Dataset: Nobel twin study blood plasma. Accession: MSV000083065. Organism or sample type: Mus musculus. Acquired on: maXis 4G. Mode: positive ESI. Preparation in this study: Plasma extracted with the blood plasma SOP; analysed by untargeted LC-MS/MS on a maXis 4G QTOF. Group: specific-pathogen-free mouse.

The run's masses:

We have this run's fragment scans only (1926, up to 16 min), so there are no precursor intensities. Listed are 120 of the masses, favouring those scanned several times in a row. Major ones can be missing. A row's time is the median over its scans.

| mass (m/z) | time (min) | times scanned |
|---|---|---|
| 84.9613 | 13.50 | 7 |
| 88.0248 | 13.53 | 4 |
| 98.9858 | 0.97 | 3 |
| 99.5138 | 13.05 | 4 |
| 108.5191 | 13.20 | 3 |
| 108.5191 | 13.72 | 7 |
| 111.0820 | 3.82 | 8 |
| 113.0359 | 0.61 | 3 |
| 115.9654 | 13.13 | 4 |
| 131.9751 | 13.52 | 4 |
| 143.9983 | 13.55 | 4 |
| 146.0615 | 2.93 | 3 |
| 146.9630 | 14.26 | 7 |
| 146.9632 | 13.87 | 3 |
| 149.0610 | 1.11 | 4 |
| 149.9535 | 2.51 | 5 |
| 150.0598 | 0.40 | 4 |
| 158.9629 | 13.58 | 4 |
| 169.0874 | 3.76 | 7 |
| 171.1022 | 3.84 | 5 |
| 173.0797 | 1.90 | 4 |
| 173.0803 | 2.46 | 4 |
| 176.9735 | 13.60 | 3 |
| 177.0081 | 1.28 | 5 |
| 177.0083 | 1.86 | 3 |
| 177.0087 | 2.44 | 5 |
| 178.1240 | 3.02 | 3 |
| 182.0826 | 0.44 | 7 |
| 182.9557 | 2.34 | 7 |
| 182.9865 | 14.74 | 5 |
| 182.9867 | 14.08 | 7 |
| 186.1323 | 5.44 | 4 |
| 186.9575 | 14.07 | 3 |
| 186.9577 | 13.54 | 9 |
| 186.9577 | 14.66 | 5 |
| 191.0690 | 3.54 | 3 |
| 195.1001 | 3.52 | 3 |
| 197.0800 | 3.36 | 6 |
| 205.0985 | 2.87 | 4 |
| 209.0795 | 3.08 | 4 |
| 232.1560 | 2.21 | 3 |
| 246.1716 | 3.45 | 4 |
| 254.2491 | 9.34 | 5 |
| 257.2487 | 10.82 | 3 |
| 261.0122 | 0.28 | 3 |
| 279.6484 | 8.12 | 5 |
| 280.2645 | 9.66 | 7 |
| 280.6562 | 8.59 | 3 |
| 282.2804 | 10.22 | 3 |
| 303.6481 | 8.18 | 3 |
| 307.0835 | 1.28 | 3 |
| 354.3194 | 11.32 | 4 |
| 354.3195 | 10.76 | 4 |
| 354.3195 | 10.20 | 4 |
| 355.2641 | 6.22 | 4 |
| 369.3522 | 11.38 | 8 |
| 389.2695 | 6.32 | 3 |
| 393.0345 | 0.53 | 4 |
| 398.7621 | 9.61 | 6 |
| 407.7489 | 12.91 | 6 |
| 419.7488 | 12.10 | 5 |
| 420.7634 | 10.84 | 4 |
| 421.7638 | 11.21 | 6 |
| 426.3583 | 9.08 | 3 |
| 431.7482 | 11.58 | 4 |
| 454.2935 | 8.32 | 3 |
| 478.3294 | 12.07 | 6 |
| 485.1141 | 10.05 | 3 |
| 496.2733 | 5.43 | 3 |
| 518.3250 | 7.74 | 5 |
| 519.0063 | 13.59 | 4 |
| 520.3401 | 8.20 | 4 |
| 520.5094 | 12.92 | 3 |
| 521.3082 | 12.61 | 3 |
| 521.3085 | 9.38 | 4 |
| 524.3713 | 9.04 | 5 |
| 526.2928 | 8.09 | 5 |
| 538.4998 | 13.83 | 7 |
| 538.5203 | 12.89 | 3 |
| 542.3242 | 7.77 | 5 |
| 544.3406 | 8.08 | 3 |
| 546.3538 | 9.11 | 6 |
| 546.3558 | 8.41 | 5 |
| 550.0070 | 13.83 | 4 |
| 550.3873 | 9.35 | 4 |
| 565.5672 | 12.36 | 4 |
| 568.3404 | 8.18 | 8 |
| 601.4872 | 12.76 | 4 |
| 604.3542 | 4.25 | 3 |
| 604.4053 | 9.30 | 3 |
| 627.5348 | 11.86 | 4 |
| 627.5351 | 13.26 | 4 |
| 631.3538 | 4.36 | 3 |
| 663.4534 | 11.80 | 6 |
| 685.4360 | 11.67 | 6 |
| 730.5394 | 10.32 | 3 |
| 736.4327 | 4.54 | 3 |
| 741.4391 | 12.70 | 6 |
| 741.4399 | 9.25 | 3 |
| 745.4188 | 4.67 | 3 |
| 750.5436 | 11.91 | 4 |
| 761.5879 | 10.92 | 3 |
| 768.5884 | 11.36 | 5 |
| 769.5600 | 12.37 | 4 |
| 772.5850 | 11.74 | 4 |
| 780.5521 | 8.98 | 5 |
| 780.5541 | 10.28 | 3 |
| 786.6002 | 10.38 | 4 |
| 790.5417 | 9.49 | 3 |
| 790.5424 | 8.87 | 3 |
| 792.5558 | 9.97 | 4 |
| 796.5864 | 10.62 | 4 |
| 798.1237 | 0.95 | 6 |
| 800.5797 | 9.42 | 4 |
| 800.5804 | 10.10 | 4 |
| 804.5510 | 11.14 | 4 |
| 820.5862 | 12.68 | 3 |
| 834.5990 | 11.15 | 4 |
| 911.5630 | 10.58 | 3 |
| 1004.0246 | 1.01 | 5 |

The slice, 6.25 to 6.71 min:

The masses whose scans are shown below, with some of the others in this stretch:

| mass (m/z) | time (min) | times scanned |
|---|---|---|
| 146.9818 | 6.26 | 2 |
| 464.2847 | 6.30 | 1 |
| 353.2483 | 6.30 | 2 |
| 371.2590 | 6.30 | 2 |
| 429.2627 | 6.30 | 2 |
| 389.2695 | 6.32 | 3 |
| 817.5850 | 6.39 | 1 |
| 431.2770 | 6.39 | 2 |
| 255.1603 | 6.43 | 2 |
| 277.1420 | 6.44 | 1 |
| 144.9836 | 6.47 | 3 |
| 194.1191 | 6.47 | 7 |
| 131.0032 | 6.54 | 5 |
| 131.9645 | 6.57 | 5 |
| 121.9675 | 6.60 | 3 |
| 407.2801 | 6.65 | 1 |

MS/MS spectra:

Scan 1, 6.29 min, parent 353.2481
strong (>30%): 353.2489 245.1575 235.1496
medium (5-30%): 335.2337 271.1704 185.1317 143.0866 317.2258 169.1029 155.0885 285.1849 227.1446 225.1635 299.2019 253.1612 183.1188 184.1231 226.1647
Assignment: Ion formula probably C24H33O2+. A better scan would help confirm this.

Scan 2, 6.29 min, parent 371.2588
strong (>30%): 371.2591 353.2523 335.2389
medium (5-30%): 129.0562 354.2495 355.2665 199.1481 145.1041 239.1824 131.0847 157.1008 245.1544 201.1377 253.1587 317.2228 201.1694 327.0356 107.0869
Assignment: Composition C24H35O3+; not identified further.

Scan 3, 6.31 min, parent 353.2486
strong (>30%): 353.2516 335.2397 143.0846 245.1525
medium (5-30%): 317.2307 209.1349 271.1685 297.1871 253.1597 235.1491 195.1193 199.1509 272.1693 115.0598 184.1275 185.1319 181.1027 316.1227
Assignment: Ion formula probably C24H33O2+. May be an in-source fragment.

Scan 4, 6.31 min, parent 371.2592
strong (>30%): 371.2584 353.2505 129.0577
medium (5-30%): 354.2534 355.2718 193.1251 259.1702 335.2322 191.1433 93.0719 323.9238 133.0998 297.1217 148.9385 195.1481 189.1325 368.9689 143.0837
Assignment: Composition C24H35O3+; not identified further.

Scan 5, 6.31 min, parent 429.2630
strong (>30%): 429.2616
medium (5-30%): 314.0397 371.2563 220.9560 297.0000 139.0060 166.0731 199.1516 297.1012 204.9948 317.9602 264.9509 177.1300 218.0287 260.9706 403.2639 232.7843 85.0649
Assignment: Ion formula probably C24H38NaO5+. A better scan would help confirm this.

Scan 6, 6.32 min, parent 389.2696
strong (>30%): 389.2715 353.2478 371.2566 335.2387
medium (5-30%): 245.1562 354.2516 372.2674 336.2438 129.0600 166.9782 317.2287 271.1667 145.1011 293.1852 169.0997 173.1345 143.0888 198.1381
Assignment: Ion formula probably C24H37O4+. This ion alone may not settle the call.

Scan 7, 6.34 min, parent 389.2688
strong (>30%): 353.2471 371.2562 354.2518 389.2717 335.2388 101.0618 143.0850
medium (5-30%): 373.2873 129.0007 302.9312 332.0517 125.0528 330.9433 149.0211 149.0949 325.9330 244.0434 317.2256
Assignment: Composition C24H37O4+; not identified further. Some main peaks are unassigned, so the spectrum may be mixed.

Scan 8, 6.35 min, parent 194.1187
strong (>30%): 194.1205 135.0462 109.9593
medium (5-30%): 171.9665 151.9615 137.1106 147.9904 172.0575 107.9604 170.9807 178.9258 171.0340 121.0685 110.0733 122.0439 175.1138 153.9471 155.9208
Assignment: Ion formula probably C11H16NO2+. A better scan would help confirm this. Some main peaks are unassigned, so the spectrum may be mixed.

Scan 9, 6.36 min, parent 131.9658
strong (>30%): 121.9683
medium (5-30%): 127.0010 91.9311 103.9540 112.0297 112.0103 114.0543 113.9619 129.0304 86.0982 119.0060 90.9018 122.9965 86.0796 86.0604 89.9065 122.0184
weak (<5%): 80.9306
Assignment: Reads as inorganic or metal-containing ion. A better scan would help confirm this. Estimated probability 0.75.

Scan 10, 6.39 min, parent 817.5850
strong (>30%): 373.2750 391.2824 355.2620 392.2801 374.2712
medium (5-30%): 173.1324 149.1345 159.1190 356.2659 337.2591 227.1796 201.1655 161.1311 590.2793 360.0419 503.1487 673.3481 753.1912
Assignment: Composition C48H81O10+; not identified further.

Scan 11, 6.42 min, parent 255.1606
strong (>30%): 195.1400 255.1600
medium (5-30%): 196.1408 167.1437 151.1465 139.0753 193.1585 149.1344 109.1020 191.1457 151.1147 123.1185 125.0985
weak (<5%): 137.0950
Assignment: Composition C14H23O4+; not identified further. A better scan would help confirm this. Estimated probability 0.91.
Peak formulas, by exact mass: m/z 109.1020 C8H13+ loss of C6H10O4; m/z 123.1185 C9H15+ loss of C5H8O4; m/z 149.1344 C11H17+ loss of C3H6O4; m/z 167.1437 C11H19O+ loss of C3H4O3; m/z 191.1457 C13H19O+ loss of CH2O2 + H2O; m/z 195.1400 C12H19O2+ loss of C2H4O2; m/z 255.1600 precursor

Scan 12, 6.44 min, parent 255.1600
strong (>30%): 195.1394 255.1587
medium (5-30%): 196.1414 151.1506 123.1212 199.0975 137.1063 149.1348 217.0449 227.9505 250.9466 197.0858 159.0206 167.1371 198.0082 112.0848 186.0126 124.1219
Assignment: Ion formula probably C14H23O4+. Estimated probability 0.79.
Peak formulas, by exact mass: m/z 195.1394 C12H19O2+ loss of C2H4O2; m/z 199.0975 C10H15O4+ loss of C4H8; m/z 255.1587 precursor

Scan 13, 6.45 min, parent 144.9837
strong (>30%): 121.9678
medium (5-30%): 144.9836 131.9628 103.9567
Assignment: Likely chromium adduct ion: CrC2H7NO3+. A better scan would help confirm this. Estimated probability 0.82.

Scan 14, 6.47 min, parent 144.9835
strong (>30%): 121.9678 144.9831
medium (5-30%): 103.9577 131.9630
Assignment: Reads as inorganic or metal-containing ion. Estimated probability 0.80.

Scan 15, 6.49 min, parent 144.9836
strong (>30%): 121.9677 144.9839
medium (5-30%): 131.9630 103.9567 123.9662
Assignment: Likely chromium adduct ion: CrC2H7NO3+. A better scan would help confirm this. Estimated probability 0.84.

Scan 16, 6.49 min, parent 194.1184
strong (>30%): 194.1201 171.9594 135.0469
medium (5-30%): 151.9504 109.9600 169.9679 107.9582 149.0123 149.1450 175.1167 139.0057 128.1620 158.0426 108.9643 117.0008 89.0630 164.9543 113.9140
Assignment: Ion formula probably C11H16NO2+. A better scan would help confirm this. Some main peaks are unassigned, so the spectrum may be mixed.

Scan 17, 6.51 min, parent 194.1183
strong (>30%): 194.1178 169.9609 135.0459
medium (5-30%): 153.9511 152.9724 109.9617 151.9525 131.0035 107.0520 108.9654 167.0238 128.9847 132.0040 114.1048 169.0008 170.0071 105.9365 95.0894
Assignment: Ion formula probably C11H16NO2+. Some main peaks are unassigned, so the spectrum may be mixed.

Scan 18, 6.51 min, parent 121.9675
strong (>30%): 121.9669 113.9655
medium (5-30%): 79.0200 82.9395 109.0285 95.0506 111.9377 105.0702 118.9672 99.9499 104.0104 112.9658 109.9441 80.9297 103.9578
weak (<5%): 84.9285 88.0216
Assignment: Reads as inorganic or metal-containing ion. Estimated probability 0.65.

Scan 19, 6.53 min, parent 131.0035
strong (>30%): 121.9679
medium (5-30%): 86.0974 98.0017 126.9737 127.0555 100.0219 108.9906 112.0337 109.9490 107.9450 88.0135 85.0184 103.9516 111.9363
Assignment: Reads as inorganic or metal-containing ion. A better scan would help confirm this. Estimated probability 0.65.

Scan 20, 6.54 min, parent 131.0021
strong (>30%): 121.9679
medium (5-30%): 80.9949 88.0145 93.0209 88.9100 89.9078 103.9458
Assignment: Reads as inorganic or metal-containing ion. Estimated probability 0.80.

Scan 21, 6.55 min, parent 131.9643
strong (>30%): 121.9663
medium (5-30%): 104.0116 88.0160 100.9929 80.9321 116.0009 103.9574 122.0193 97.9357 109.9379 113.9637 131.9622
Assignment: Reads as inorganic or metal-containing ion. A better scan would help confirm this. Estimated probability 0.73.

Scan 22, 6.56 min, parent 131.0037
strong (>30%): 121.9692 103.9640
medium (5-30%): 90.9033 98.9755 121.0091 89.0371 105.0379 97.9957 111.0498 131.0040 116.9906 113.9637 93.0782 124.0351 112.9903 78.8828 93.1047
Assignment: Reads as inorganic or metal-containing ion. A better scan would help confirm this. Estimated probability 0.55.

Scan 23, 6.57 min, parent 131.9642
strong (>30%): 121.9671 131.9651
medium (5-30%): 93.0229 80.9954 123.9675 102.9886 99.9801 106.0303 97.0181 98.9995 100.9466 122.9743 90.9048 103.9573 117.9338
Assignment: Reads as inorganic or metal-containing ion. Estimated probability 0.65.

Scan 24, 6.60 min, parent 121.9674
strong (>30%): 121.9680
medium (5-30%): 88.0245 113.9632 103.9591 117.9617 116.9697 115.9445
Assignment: Reads as inorganic or metal-containing ion. Estimated probability 0.80.

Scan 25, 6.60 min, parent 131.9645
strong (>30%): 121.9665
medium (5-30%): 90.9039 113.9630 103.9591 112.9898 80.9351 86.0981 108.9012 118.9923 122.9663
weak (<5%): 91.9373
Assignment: Reads as inorganic or metal-containing ion. Estimated probability 0.80.

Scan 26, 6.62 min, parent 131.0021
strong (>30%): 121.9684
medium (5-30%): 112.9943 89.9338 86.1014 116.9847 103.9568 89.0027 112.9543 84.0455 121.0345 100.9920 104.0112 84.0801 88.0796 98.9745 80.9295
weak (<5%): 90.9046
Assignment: Reads as inorganic or metal-containing ion. A better scan would help confirm this. Estimated probability 0.72.

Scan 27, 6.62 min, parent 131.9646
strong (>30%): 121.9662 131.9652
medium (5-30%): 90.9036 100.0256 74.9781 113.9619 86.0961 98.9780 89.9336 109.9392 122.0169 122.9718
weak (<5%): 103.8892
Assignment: Reads as inorganic or metal-containing ion. A better scan would help confirm this. Estimated probability 0.78.

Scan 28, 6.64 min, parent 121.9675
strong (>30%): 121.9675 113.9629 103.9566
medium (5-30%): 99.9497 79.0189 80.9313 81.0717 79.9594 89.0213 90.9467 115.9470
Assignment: Reads as inorganic or metal-containing ion. Estimated probability 0.80.

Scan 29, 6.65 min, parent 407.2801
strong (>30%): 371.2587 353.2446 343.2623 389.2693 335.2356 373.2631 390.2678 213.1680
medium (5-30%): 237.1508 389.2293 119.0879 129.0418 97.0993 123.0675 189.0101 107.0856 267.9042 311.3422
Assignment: Composition C24H39O5+; not identified further. Some main peaks are unassigned, so the spectrum may be mixed.

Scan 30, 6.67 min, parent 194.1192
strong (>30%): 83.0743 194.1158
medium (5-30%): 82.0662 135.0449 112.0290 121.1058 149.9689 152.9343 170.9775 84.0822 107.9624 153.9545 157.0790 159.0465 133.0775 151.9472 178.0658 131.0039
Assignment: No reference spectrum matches. No formula scored well.

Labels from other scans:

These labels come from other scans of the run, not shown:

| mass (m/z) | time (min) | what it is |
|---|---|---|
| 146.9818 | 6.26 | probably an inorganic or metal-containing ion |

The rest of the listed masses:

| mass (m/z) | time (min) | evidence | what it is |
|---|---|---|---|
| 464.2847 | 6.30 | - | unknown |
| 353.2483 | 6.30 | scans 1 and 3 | tentatively C24H33O2+ |
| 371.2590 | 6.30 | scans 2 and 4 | probably C24H35O3+ |
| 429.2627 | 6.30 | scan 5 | tentatively C24H38NaO5+ |
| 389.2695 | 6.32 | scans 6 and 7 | tentatively C24H37O4+ |
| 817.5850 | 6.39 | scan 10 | probably C48H81O10+ |
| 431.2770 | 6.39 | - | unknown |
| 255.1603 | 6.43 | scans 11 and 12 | probably C14H23O4+ |
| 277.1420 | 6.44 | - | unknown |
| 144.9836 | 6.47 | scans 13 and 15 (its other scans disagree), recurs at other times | probably a chromium adduct ion (perhaps background, or a peak's tail) |
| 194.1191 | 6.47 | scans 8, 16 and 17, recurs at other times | tentatively C11H16NO2+ (the spectrum may be mixed) (perhaps background, or a peak's tail) |
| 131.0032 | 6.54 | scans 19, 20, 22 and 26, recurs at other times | probably an inorganic or metal-containing ion (perhaps background, or a peak's tail) |
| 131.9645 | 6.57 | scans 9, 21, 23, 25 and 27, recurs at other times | probably an inorganic or metal-containing ion (perhaps background, or a peak's tail) |
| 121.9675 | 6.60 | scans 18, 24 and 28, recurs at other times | probably an inorganic or metal-containing ion (perhaps background, or a peak's tail) |
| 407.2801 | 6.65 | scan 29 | probably C24H39O5+ (the spectrum may be mixed) |